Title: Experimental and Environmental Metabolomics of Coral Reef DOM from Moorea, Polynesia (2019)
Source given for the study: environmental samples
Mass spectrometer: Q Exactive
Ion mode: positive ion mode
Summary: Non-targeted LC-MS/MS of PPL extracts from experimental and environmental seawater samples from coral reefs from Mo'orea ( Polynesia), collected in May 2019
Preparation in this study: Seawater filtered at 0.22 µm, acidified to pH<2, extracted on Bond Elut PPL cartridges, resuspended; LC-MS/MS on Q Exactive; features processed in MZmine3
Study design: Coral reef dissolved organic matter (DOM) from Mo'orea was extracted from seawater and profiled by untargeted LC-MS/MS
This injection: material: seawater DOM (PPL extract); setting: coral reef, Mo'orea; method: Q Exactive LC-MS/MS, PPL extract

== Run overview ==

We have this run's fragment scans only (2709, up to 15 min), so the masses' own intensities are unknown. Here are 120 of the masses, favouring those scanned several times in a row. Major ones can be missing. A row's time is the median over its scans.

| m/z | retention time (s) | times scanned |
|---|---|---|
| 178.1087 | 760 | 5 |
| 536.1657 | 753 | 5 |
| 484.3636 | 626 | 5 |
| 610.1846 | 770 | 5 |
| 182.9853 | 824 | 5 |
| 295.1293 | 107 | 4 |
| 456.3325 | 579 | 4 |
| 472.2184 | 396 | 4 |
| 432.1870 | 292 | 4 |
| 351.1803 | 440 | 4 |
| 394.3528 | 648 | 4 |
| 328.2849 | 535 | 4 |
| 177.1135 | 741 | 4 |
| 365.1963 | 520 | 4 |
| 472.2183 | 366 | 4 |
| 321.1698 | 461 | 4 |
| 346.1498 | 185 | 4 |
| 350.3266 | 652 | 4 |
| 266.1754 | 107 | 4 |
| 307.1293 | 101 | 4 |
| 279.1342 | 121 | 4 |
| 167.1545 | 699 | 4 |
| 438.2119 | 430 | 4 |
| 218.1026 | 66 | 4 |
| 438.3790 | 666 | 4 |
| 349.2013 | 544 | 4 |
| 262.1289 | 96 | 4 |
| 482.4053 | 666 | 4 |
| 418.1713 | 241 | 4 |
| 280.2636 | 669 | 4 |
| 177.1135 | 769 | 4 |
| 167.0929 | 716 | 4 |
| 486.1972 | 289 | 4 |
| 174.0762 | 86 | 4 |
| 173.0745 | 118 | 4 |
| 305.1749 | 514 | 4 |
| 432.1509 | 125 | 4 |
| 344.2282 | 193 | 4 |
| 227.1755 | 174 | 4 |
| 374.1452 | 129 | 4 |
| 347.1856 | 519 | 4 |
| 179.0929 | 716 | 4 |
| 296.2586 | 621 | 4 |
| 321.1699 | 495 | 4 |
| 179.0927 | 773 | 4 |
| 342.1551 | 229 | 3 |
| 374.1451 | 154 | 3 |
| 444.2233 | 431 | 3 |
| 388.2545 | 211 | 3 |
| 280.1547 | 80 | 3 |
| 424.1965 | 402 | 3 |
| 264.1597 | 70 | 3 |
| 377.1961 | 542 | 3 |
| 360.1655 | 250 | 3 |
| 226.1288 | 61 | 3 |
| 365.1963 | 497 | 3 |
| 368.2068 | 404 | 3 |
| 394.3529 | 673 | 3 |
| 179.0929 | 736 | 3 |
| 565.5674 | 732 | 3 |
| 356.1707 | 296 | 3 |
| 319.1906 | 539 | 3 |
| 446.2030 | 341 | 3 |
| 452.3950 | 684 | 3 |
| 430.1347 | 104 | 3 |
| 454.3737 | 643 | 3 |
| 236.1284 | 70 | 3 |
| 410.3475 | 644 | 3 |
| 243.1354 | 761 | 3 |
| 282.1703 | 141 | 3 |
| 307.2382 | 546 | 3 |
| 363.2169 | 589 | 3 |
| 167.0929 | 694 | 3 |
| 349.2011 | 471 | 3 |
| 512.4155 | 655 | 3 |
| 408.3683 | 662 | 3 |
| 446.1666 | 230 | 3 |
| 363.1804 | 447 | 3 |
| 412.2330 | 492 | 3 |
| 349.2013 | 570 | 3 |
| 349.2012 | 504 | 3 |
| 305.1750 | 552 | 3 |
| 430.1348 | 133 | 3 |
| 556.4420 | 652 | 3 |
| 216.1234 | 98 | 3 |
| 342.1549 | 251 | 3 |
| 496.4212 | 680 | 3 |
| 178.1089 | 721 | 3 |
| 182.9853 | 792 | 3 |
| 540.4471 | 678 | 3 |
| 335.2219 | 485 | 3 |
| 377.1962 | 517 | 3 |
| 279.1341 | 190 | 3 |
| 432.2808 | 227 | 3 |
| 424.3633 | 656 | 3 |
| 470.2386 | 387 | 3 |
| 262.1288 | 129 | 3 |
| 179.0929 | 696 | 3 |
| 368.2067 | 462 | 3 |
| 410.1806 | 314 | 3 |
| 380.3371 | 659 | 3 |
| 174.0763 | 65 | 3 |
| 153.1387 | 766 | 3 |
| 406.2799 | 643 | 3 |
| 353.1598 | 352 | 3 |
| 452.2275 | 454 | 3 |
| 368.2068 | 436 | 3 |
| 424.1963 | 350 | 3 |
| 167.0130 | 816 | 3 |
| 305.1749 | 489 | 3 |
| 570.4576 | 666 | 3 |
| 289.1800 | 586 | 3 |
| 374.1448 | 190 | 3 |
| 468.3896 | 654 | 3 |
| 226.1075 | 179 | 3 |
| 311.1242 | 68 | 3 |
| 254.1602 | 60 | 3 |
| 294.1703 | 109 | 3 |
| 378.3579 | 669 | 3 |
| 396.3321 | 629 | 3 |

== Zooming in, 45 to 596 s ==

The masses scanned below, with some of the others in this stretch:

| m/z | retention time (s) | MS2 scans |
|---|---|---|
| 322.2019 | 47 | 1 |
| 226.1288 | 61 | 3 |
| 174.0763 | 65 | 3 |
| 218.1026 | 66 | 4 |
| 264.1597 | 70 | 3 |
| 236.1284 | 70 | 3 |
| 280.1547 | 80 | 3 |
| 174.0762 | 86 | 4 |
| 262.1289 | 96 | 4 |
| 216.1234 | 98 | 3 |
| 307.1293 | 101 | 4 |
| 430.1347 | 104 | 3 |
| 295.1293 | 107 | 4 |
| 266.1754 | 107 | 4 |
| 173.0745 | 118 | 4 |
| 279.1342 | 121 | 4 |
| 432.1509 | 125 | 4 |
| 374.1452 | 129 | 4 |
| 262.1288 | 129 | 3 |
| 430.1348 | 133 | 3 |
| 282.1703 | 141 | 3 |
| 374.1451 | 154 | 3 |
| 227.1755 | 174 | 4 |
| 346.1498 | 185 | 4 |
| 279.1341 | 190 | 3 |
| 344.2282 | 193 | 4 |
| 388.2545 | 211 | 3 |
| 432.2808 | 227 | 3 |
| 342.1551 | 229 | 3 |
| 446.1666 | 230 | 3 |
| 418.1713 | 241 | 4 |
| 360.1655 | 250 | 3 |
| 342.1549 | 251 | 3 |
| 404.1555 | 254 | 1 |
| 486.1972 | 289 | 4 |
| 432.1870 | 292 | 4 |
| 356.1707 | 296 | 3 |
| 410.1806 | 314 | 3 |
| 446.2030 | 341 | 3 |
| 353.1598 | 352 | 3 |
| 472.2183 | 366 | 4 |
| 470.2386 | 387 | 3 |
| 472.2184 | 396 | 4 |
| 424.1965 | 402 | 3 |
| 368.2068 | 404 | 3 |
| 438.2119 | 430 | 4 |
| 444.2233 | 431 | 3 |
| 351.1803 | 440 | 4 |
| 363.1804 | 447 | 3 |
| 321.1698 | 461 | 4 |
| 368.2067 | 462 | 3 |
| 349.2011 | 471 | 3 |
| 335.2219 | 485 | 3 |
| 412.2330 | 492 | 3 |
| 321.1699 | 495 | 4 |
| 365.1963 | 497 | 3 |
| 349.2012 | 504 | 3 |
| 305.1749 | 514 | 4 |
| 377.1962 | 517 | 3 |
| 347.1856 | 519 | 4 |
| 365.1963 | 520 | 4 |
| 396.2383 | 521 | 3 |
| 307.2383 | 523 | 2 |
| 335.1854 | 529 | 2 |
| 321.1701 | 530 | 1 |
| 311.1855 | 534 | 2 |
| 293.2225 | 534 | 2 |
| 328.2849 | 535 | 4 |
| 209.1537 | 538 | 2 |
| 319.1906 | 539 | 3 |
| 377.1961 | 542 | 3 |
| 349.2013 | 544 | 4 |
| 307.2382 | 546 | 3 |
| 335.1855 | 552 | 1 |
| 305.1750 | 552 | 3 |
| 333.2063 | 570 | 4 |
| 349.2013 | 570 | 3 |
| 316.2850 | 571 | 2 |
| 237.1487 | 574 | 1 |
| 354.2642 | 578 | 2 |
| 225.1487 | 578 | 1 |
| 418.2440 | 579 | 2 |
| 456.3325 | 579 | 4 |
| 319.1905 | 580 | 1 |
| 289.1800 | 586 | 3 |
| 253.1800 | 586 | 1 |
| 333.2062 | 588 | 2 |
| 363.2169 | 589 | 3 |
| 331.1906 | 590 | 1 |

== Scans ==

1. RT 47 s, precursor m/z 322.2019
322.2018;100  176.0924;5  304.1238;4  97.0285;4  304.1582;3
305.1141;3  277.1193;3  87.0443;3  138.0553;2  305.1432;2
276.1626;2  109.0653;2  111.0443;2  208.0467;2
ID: Tentative composition C18H28NO4+. (p = 0.80).
Fragment ions:
322.2018 = C18H28NO4+ (precursor)
176.0924 = C7H14NO4+
138.0553 = C7H8NO2+
111.0443 = C6H7O2+
109.0653 = C7H9O+
97.0285 = C5H5O2+
87.0443 = C4H7O2+

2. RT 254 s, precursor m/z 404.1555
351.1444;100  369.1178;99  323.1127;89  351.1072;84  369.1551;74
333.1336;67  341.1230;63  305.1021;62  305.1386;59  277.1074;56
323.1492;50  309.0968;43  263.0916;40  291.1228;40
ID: Likely formula C17H22O10 ([M+NH4]+, ion C17H26NO10+). (p = 0.92).
Fragment ions:
369.1178 = C17H21O9+ (loss of H2O + NH3)
351.1072 = C17H19O8+ (loss of 2 H2O + NH3)
341.1230 = C16H21O8+ (loss of CH5NO2)
323.1127 = C16H19O7+
309.0968 = C15H17O7+
305.1021 = C16H17O6+
291.1228 = C16H19O5+
277.1074 = C15H17O5+
263.0916 = C14H15O5+

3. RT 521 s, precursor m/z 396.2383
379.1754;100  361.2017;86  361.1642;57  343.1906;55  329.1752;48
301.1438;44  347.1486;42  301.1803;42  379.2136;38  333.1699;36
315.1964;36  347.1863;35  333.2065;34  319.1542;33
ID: Likely formula C21H30O6 ([M+NH4]+, ion C21H34NO6+). (p = 1.00).
Fragment ions:
361.2017 = C21H29O5+ (loss of H2O + NH3)
347.1863 = C20H27O5+
343.1906 = C21H27O4+ (loss of 2 H2O + NH3)
333.2065 = C20H29O4+ (loss of CH5NO2)
333.1699 = C19H25O5+
329.1752 = C20H25O4+
319.1542 = C18H23O5+
315.1964 = C20H27O3+
301.1803 = C19H25O3+
301.1438 = C18H21O4+

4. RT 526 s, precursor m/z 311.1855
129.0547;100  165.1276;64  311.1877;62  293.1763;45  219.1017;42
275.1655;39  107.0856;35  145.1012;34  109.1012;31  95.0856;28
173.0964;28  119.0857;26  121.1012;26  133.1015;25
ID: Losses from the precursor: 2 H2O to 275.1655, C6H10O4 to 165.1276. By mass alone: 165.1276 C11H17O+, 145.1012 C11H13+, 133.1015 C10H13+, 129.0547 C6H9O3+, 121.1012 C9H13+, 119.0857 C9H11+, 109.1012 C8H13+, 107.0856 C8H11+, 95.0856 C7H11+.

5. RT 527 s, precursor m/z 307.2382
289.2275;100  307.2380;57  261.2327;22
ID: Likely formula C18H30N2O2 ([M+H]+, ion C18H31N2O2+). (p = 0.80).
Fragment ions:
307.2380 = C18H31N2O2+ (precursor)
289.2275 = C18H29N2O+ (loss of H2O)
261.2327 = C17H29N2+ (loss of CH2O2)

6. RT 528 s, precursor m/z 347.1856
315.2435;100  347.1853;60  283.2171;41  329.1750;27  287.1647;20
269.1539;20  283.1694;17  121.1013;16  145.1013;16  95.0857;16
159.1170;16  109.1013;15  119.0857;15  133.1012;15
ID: Composition C20H27O5+; not identified further. (p = 1.00).
Fragment ions:
347.1853 = C20H27O5+ (precursor)
329.1750 = C20H25O4+ (loss of H2O)
287.1647 = C18H23O3+ (loss of C2H4O2)
283.1694 = C19H23O2+ (loss of CH2O2 + H2O)
269.1539 = C18H21O2+ (loss of C2H6O3)
159.1170 = C12H15+
145.1013 = C11H13+
133.1012 = C10H13+
121.1013 = C9H13+
119.0857 = C9H11+
109.1013 = C8H13+
95.0857 = C7H11+

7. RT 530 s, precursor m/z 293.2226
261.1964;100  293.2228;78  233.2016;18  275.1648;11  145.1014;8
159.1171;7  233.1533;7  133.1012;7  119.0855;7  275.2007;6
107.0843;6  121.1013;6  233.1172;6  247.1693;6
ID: Likely formula C17H28N2O2 ([M+H]+, ion C17H29N2O2+). (p = 0.83).
Fragment ions:
293.2228 = C17H29N2O2+ (precursor)
261.1964 = C16H25N2O+ (loss of CH4O)
247.1693 = C16H23O2+ (loss of CH6N2)
233.2016 = C15H25N2+ (loss of C2H4O2)
233.1533 = C15H21O2+ (loss of C2H8N2)
159.1171 = C12H15+
145.1014 = C11H13+
133.1012 = C10H13+
121.1013 = C9H13+
119.0855 = C9H11+

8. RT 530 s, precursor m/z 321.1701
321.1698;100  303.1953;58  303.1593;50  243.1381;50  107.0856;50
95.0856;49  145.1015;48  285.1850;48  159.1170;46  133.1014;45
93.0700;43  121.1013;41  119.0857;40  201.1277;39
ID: Likely formula C18H24O5 ([M+H]+, ion C18H25O5+). (p = 0.87).
Fragment ions:
321.1698 = C18H25O5+ (precursor)
303.1593 = C18H23O4+ (loss of H2O)
243.1381 = C16H19O2+ (loss of C2H6O3)
201.1277 = C14H17O+
159.1170 = C12H15+
145.1015 = C11H13+
133.1014 = C10H13+
121.1013 = C9H13+
119.0857 = C9H11+
107.0856 = C8H11+
95.0856 = C7H11+
93.0700 = C7H9+

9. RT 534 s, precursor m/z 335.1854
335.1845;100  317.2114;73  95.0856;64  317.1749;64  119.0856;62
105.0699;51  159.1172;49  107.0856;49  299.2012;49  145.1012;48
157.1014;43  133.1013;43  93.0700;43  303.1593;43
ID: Composition C19H27O5+; not identified further. (p = 1.00).
Fragment ions:
335.1845 = C19H27O5+ (precursor)
317.1749 = C19H25O4+ (loss of H2O)
303.1593 = C18H23O4+ (loss of CH4O)
159.1172 = C12H15+
157.1014 = C12H13+
145.1012 = C11H13+
133.1013 = C10H13+
119.0856 = C9H11+
107.0856 = C8H11+
105.0699 = C8H9+
95.0856 = C7H11+
93.0700 = C7H9+

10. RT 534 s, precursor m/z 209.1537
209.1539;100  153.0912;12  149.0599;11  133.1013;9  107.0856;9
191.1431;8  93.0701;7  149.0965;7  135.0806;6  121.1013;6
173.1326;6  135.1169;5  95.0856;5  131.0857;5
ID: Likely formula C13H20O2 ([M+H]+, ion C13H21O2+). (p = 0.85).
Fragment ions:
209.1539 = C13H21O2+ (precursor)
191.1431 = C13H19O+ (loss of H2O)
173.1326 = C13H17+ (loss of 2 H2O)
153.0912 = C9H13O2+ (loss of C4H8)
149.0965 = C10H13O+ (loss of C3H8O)
135.1169 = C10H15+ (loss of C3H6O2)
135.0806 = C9H11O+ (loss of C4H10O)
133.1013 = C10H13+ (loss of C3H8O2)
131.0857 = C10H11+
121.1013 = C9H13+ (loss of C4H8O2)
107.0856 = C8H11+
95.0856 = C7H11+
93.0701 = C7H9+
Structure candidates for C13H20O2 [M+H]+, most likely first:
CC(=O)C=CC12OC1(C)CCCC2(C)C, p=0.16
CC1CC=C2C(C)(C)CC(=O)CC2(C)O1, p=0.05
CC1=CC(=O)CC(C)(C)C1C=CC(C)O, p=0.05
none of these, p=0.74

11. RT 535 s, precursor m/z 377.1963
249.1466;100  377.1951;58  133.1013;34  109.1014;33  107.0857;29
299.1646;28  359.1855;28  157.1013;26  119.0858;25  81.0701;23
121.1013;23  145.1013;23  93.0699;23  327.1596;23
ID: Likely formula C21H28O6 ([M+H]+, ion C21H29O6+). (p = 0.79).
Fragment ions:
377.1951 = C21H29O6+ (precursor)
359.1855 = C21H27O5+ (loss of H2O)
327.1596 = C20H23O4+
299.1646 = C19H23O3+ (loss of C2H6O3)
157.1013 = C12H13+
145.1013 = C11H13+
133.1013 = C10H13+
121.1013 = C9H13+
119.0858 = C9H11+
109.1014 = C8H13+
107.0857 = C8H11+
93.0699 = C7H9+
81.0701 = C6H9+

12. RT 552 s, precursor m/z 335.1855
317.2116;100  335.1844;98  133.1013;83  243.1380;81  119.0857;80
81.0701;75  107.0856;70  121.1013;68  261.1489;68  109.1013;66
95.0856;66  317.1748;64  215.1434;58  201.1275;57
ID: Composition C19H27O5+; not identified further. (p = 1.00).
Fragment ions:
335.1844 = C19H27O5+ (precursor)
317.1748 = C19H25O4+ (loss of H2O)
261.1489 = C16H21O3+ (loss of C3H6O2)
243.1380 = C16H19O2+ (loss of C3H8O3)
215.1434 = C15H19O+
201.1275 = C14H17O+
133.1013 = C10H13+
121.1013 = C9H13+
119.0857 = C9H11+
109.1013 = C8H13+
107.0856 = C8H11+
95.0856 = C7H11+
81.0701 = C6H9+

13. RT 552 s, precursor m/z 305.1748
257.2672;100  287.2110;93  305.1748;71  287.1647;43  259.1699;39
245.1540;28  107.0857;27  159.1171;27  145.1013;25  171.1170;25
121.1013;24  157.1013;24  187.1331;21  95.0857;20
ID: Composition C18H25O4+; not identified further. (p = 1.00).
Fragment ions:
305.1748 = C18H25O4+ (precursor)
287.1647 = C18H23O3+ (loss of H2O)
259.1699 = C17H23O2+ (loss of CH2O2)
245.1540 = C16H21O2+ (loss of C2H4O2)
187.1331 = C10H19O3+
171.1170 = C13H15+
159.1171 = C12H15+
157.1013 = C12H13+
145.1013 = C11H13+
121.1013 = C9H13+
107.0857 = C8H11+
95.0857 = C7H11+

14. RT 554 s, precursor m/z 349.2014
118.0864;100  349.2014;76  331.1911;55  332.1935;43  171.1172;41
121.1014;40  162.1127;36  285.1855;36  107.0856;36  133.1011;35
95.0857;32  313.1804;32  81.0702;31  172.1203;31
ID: Likely formula C20H28O5 ([M+H]+, ion C20H29O5+). (p = 0.95).
Fragment ions:
349.2014 = C20H29O5+ (precursor)
331.1911 = C20H27O4+ (loss of H2O)
313.1804 = C20H25O3+ (loss of 2 H2O)
285.1855 = C19H25O2+ (loss of CH2O2 + H2O)
171.1172 = C13H15+
133.1011 = C10H13+
121.1014 = C9H13+
107.0856 = C8H11+
95.0857 = C7H11+
81.0702 = C6H9+

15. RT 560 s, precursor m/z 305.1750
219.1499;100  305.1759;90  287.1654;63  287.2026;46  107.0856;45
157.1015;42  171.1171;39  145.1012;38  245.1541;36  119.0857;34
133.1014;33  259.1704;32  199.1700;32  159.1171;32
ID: Composition C18H25O4+; not identified further. (p = 1.00).
Fragment ions:
305.1759 = C18H25O4+ (precursor)
287.1654 = C18H23O3+ (loss of H2O)
259.1704 = C17H23O2+ (loss of CH2O2)
245.1541 = C16H21O2+ (loss of C2H4O2)
171.1171 = C13H15+
159.1171 = C12H15+
157.1015 = C12H13+
145.1012 = C11H13+
133.1014 = C10H13+
119.0857 = C9H11+
107.0856 = C8H11+

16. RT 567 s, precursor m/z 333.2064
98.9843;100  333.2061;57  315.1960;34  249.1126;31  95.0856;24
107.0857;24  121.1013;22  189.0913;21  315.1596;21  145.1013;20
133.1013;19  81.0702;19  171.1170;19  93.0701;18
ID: Composition C20H29O4+; not identified further. (p = 1.00).
Fragment ions:
333.2061 = C20H29O4+ (precursor)
315.1960 = C20H27O3+ (loss of H2O)
249.1126 = C14H17O4+ (loss of C6H12)
189.0913 = C12H13O2+
171.1170 = C13H15+
145.1013 = C11H13+
133.1013 = C10H13+
121.1013 = C9H13+
107.0857 = C8H11+
95.0856 = C7H11+
93.0701 = C7H9+
81.0702 = C6H9+

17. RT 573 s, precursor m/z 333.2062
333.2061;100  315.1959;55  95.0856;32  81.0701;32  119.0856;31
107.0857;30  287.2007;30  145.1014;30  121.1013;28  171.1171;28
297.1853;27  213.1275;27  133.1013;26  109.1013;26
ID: Composition C20H29O4+; not identified further. (p = 1.00).
Fragment ions:
333.2061 = C20H29O4+ (precursor)
315.1959 = C20H27O3+ (loss of H2O)
297.1853 = C20H25O2+ (loss of 2 H2O)
287.2007 = C19H27O2+ (loss of CH2O2)
213.1275 = C15H17O+
171.1171 = C13H15+
145.1014 = C11H13+
133.1013 = C10H13+
121.1013 = C9H13+
119.0856 = C9H11+
109.1013 = C8H13+
107.0857 = C8H11+
95.0856 = C7H11+
81.0701 = C6H9+

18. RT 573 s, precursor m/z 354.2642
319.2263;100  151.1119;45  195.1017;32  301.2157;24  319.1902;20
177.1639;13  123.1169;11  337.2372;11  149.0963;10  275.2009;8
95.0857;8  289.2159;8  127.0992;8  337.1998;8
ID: Likely formula C20H32O4 ([M+NH4]+, ion C20H36NO4+). (p = 0.99).
Fragment ions:
337.2372 = C20H33O4+ (loss of NH3)
319.2263 = C20H31O3+ (loss of H2O + NH3)
301.2157 = C20H29O2+ (loss of 2 H2O + NH3)
289.2159 = C19H29O2+
275.2009 = C18H27O2+
195.1017 = C11H15O3+
177.1639 = C13H21+
151.1119 = C10H15O+
149.0963 = C10H13O+
123.1169 = C9H15+
95.0857 = C7H11+

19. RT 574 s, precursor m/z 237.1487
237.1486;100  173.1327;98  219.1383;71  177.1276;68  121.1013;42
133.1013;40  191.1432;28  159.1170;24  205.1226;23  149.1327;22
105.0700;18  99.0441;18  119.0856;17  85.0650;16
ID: Composition C14H21O3+; not identified further. (p = 1.00).
Fragment ions:
237.1486 = C14H21O3+ (precursor)
219.1383 = C14H19O2+ (loss of H2O)
205.1226 = C13H17O2+ (loss of CH4O)
191.1432 = C13H19O+ (loss of CH2O2)
177.1276 = C12H17O+ (loss of C2H4O2)
173.1327 = C13H17+ (loss of CH2O2 + H2O)
159.1170 = C12H15+ (loss of C2H6O3)
149.1327 = C11H17+ (loss of C3H4O3)
133.1013 = C10H13+
121.1013 = C9H13+
119.0856 = C9H11+
105.0700 = C8H9+
99.0441 = C5H7O2+
85.0650 = C5H9O+

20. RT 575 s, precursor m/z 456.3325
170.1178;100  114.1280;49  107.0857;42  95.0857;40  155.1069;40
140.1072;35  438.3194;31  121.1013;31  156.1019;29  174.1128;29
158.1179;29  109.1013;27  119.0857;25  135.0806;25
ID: Tentative composition C25H46NO6+. This scan alone may not settle the call. (p = 0.88).
Fragment ions:
174.1128 = C8H16NO3+
170.1178 = C9H16NO2+
158.1179 = C8H16NO2+
156.1019 = C8H14NO2+
155.1069 = C9H15O2+
135.0806 = C9H11O+
121.1013 = C9H13+
119.0857 = C9H11+
109.1013 = C8H13+
107.0857 = C8H11+
95.0857 = C7H11+

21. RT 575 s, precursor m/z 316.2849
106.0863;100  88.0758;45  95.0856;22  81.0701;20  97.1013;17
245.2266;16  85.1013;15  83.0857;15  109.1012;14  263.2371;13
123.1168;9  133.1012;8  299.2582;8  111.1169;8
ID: Composition C18H38NO3+; not identified further. (p = 1.00).
Fragment ions:
299.2582 = C18H35O3+ (loss of NH3)
263.2371 = C18H31O+ (loss of 2 H2O + NH3)
245.2266 = C18H29+
133.1012 = C10H13+
123.1168 = C9H15+
111.1169 = C8H15+
109.1012 = C8H13+
97.1013 = C7H13+
95.0856 = C7H11+
85.1013 = C6H13+
83.0857 = C6H11+
81.0701 = C6H9+

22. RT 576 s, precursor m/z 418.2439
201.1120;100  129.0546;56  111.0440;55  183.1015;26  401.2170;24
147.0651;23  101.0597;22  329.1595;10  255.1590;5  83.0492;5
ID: Level 3: C20H32O8 | [M+NH4]+ | (AA-BD)2 cylic or isomer | O=C1CCCCC(=O)OCCCCOC(=O)CCCCC(=O)OCCCCO1.
Fragment ions:
401.2170 = C20H33O8+ (loss of NH3)
255.1590 = C14H23O4+
201.1120 = C10H17O4+
183.1015 = C10H15O3+
147.0651 = C6H11O4+
129.0546 = C6H9O3+
111.0440 = C6H7O2+
101.0597 = C5H9O2+
83.0492 = C5H7O+

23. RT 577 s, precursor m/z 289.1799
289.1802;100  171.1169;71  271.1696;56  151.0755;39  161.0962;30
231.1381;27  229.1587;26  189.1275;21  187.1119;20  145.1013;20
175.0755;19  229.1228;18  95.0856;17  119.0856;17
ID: Composition C18H25O3+; not identified further. (p = 1.00).
Fragment ions:
289.1802 = C18H25O3+ (precursor)
271.1696 = C18H23O2+ (loss of H2O)
231.1381 = C15H19O2+ (loss of C3H6O)
229.1587 = C16H21O+ (loss of C2H4O2)
229.1228 = C15H17O2+ (loss of C3H8O)
189.1275 = C13H17O+
187.1119 = C13H15O+
175.0755 = C11H11O2+
171.1169 = C13H15+
161.0962 = C11H13O+
151.0755 = C9H11O2+
145.1013 = C11H13+
119.0856 = C9H11+
95.0856 = C7H11+

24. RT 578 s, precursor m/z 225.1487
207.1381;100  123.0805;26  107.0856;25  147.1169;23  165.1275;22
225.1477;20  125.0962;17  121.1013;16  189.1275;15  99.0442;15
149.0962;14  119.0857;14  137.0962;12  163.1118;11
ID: Likely formula C13H20O3 ([M+H]+, ion C13H21O3+). (p = 0.94).
Fragment ions:
225.1477 = C13H21O3+ (precursor)
207.1381 = C13H19O2+ (loss of H2O)
189.1275 = C13H17O+ (loss of 2 H2O)
165.1275 = C11H17O+ (loss of C2H4O2)
163.1118 = C11H15O+ (loss of C2H6O2)
149.0962 = C10H13O+ (loss of C3H8O2)
147.1169 = C11H15+ (loss of C2H6O3)
137.0962 = C9H13O+ (loss of C4H8O2)
125.0962 = C8H13O+
123.0805 = C8H11O+
121.1013 = C9H13+
119.0857 = C9H11+
107.0856 = C8H11+
99.0442 = C5H7O2+

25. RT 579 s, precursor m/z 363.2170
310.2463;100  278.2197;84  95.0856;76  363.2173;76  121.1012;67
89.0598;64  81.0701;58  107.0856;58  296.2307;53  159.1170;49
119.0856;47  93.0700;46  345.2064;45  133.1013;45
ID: Likely formula C21H30O5 ([M+H]+, ion C21H31O5+). (p = 0.86).
Fragment ions:
363.2173 = C21H31O5+ (precursor)
345.2064 = C21H29O4+ (loss of H2O)
159.1170 = C12H15+
133.1013 = C10H13+
121.1012 = C9H13+
119.0856 = C9H11+
107.0856 = C8H11+
95.0856 = C7H11+
93.0700 = C7H9+
81.0701 = C6H9+

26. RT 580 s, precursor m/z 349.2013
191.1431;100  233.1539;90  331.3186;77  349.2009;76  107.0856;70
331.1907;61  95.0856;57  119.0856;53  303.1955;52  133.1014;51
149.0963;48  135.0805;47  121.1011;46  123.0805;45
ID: Composition C20H29O5+; not identified further. (p = 1.00).
Fragment ions:
349.2009 = C20H29O5+ (precursor)
331.1907 = C20H27O4+ (loss of H2O)
303.1955 = C19H27O3+ (loss of CH2O2)
233.1539 = C15H21O2+
191.1431 = C13H19O+
149.0963 = C10H13O+
135.0805 = C9H11O+
133.1014 = C10H13+
123.0805 = C8H11O+
121.1011 = C9H13+
119.0856 = C9H11+
107.0856 = C8H11+
95.0856 = C7H11+

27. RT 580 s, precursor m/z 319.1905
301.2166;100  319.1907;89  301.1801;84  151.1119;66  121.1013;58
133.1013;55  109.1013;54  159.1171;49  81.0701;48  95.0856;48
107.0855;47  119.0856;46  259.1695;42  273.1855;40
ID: Composition C19H27O4+; not identified further. (p = 1.00).
Fragment ions:
319.1907 = C19H27O4+ (precursor)
301.1801 = C19H25O3+ (loss of H2O)
273.1855 = C18H25O2+ (loss of CH2O2)
259.1695 = C17H23O2+ (loss of C2H4O2)
159.1171 = C12H15+
151.1119 = C10H15O+
133.1013 = C10H13+
121.1013 = C9H13+
119.0856 = C9H11+
109.1013 = C8H13+
107.0855 = C8H11+
95.0856 = C7H11+
81.0701 = C6H9+

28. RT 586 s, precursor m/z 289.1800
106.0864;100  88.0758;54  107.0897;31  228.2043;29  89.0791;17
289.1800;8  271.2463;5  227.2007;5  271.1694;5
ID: Tentative composition C18H25O3+. Some main peaks are unassigned, so the spectrum may be mixed.

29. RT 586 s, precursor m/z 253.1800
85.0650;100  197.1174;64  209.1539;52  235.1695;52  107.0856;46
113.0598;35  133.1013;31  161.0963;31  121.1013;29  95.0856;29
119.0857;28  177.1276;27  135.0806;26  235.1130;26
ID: Likely formula C15H24O3 ([M+H]+, ion C15H25O3+). (p = 0.84).
Fragment ions:
235.1695 = C15H23O2+ (loss of H2O)
209.1539 = C13H21O2+ (loss of C2H4O)
197.1174 = C11H17O3+ (loss of C4H8)
177.1276 = C12H17O+ (loss of C3H8O2)
135.0806 = C9H11O+
133.1013 = C10H13+
121.1013 = C9H13+
119.0857 = C9H11+
113.0598 = C6H9O2+
107.0856 = C8H11+
95.0856 = C7H11+
85.0650 = C5H9O+

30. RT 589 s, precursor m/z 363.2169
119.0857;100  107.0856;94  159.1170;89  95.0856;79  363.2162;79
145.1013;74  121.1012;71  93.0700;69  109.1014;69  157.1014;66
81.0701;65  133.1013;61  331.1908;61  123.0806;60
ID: Composition C21H31O5+; not identified further. (p = 1.00).
Fragment ions:
363.2162 = C21H31O5+ (precursor)
331.1908 = C20H27O4+ (loss of CH4O)
159.1170 = C12H15+
157.1014 = C12H13+
145.1013 = C11H13+
133.1013 = C10H13+
123.0806 = C8H11O+
121.1012 = C9H13+
119.0857 = C9H11+
109.1014 = C8H13+
107.0856 = C8H11+
95.0856 = C7H11+
93.0700 = C7H9+
81.0701 = C6H9+

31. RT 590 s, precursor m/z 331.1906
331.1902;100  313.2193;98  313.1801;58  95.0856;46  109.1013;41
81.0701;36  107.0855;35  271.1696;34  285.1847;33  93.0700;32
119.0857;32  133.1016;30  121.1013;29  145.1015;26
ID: Composition C20H27O4+; not identified further. (p = 1.00).
Fragment ions:
331.1902 = C20H27O4+ (precursor)
313.1801 = C20H25O3+ (loss of H2O)
285.1847 = C19H25O2+ (loss of CH2O2)
271.1696 = C18H23O2+ (loss of C2H4O2)
145.1015 = C11H13+
133.1016 = C10H13+
121.1013 = C9H13+
119.0857 = C9H11+
109.1013 = C8H13+
107.0855 = C8H11+
95.0856 = C7H11+
93.0700 = C7H9+
81.0701 = C6H9+

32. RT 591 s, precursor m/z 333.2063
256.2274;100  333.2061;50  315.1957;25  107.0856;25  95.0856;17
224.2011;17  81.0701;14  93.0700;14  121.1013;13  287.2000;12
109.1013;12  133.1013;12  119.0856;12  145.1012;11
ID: Composition C20H29O4+; not identified further. (p = 1.00).
Fragment ions:
333.2061 = C20H29O4+ (precursor)
315.1957 = C20H27O3+ (loss of H2O)
287.2000 = C19H27O2+ (loss of CH2O2)
145.1012 = C11H13+
133.1013 = C10H13+
121.1013 = C9H13+
119.0856 = C9H11+
109.1013 = C8H13+
107.0856 = C8H11+
95.0856 = C7H11+
93.0700 = C7H9+
81.0701 = C6H9+

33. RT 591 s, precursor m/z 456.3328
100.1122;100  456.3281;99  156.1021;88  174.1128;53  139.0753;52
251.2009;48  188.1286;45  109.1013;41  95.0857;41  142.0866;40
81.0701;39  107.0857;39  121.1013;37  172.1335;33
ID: Tentative formulas, best first: C25H46NO6+ 0.87. If C25H46NO6+: fragments: 251.2009 C16H27O2+, 188.1286 C9H18NO3+, 174.1128 C8H16NO3+, 172.1335 C9H18NO2+, 156.1021 C8H14NO2+, 139.0753 C8H11O2+, 121.1013 C9H13+, 109.1013 C8H13+, 107.0857 C8H11+, 95.0857 C7H11+, 81.0701 C6H9+.

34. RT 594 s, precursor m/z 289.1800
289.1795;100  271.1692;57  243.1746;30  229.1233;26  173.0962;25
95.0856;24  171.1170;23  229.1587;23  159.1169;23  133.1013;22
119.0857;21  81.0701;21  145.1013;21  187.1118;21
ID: Composition C18H25O3+; not identified further. (p = 0.99).
Fragment ions:
289.1795 = C18H25O3+ (precursor)
271.1692 = C18H23O2+ (loss of H2O)
243.1746 = C17H23O+ (loss of CH2O2)
229.1587 = C16H21O+ (loss of C2H4O2)
229.1233 = C15H17O2+ (loss of C3H8O)
187.1118 = C13H15O+
173.0962 = C12H13O+
171.1170 = C13H15+
159.1169 = C12H15+
145.1013 = C11H13+
133.1013 = C10H13+
119.0857 = C9H11+
95.0856 = C7H11+
81.0701 = C6H9+

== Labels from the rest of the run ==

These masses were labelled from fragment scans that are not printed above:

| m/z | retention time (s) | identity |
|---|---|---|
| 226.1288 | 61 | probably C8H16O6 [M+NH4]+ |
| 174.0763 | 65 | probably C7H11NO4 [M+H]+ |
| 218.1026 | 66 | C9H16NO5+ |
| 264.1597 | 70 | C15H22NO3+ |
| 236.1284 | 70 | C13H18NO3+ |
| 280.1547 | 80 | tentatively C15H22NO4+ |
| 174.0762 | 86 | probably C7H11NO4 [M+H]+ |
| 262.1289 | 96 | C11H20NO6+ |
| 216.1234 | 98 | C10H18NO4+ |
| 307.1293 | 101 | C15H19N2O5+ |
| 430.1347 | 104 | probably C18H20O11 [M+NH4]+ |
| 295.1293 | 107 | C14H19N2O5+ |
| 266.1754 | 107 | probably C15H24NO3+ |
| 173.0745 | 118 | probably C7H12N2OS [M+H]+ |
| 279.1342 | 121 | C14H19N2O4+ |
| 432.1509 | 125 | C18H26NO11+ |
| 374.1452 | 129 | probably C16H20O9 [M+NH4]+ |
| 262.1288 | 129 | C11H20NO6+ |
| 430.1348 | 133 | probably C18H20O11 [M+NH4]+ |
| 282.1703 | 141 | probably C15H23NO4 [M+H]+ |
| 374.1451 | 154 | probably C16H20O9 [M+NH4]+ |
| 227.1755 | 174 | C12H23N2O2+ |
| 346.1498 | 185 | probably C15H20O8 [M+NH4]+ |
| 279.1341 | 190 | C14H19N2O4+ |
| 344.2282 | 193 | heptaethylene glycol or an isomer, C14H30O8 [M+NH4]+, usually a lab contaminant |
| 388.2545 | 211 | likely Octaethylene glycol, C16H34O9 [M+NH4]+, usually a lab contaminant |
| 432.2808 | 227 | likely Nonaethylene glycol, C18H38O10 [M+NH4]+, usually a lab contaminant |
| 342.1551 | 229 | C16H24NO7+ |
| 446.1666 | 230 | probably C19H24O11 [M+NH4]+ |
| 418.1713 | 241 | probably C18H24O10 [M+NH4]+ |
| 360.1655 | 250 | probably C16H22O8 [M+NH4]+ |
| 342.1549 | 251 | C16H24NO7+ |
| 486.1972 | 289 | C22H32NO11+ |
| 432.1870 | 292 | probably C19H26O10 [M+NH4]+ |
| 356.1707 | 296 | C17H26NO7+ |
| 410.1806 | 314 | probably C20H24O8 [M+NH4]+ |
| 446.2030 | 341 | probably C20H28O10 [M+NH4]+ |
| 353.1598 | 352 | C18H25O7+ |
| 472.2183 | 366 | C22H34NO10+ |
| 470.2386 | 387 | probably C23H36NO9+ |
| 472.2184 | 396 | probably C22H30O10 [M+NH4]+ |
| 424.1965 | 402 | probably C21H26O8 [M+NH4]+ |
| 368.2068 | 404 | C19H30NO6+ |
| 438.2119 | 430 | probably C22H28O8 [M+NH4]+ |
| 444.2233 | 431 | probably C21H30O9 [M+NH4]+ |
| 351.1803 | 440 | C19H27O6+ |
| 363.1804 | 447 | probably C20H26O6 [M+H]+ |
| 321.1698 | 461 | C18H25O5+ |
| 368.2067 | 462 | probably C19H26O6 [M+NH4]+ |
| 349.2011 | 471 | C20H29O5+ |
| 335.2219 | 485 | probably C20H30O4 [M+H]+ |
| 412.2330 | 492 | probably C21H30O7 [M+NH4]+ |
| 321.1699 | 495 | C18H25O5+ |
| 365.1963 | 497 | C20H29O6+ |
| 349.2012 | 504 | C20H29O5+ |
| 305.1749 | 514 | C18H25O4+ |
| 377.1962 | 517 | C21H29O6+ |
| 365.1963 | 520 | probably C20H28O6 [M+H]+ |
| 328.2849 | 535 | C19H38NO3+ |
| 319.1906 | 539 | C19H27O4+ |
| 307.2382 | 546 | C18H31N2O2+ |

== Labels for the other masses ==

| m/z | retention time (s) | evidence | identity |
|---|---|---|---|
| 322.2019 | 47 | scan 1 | tentatively C18H28NO4+ |
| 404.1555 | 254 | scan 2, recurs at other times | probably C17H22O10 [M+NH4]+ (perhaps background, or a peak's tail) |
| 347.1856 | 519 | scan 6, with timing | probably [M+H-H2O]+ of the molecule that gives 365.1963 (C20H28O6) |
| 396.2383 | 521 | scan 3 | probably C21H30O6 [M+NH4]+ |
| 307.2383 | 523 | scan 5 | probably C18H30N2O2 [M+H]+ |
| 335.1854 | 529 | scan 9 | C19H27O5+ |
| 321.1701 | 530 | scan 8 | probably C18H24O5 [M+H]+ |
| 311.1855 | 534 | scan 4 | unlabelled |
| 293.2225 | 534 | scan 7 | probably C17H28N2O2 [M+H]+ |
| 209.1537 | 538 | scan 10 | probably C13H20O2 [M+H]+ |
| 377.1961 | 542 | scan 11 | probably C21H28O6 [M+H]+ |
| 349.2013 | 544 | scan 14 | probably C20H28O5 [M+H]+ |
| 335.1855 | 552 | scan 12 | C19H27O5+ |
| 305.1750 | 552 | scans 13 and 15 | C18H25O4+ |
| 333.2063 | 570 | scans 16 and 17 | C20H29O4+ |
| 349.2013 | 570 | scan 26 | C20H29O5+ |
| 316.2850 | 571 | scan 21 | C18H38NO3+ |
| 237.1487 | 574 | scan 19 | C14H21O3+ |
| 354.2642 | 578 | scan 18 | probably C20H32O4 [M+NH4]+ |
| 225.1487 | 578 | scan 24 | probably C13H20O3 [M+H]+ |
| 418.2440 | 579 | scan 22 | tentatively (AA-BD)2 cylic or an isomer, C20H32O8 [M+NH4]+, usually a lab contaminant |
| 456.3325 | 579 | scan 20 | tentatively C25H46NO6+ |
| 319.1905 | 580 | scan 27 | C19H27O4+ |
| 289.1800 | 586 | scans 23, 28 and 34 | C18H25O3+ |
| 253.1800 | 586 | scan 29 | probably C15H24O3 [M+H]+ |
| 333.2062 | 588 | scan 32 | C20H29O4+ |
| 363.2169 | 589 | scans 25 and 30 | probably C21H30O5 [M+H]+ |
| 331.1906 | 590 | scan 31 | C20H27O4+ |

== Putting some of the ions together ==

- At 520 s, 2 masses probably come from one molecule, C20H28O6: 365.1963 [M+H]+ and 347.1856 [M+H-H2O]+.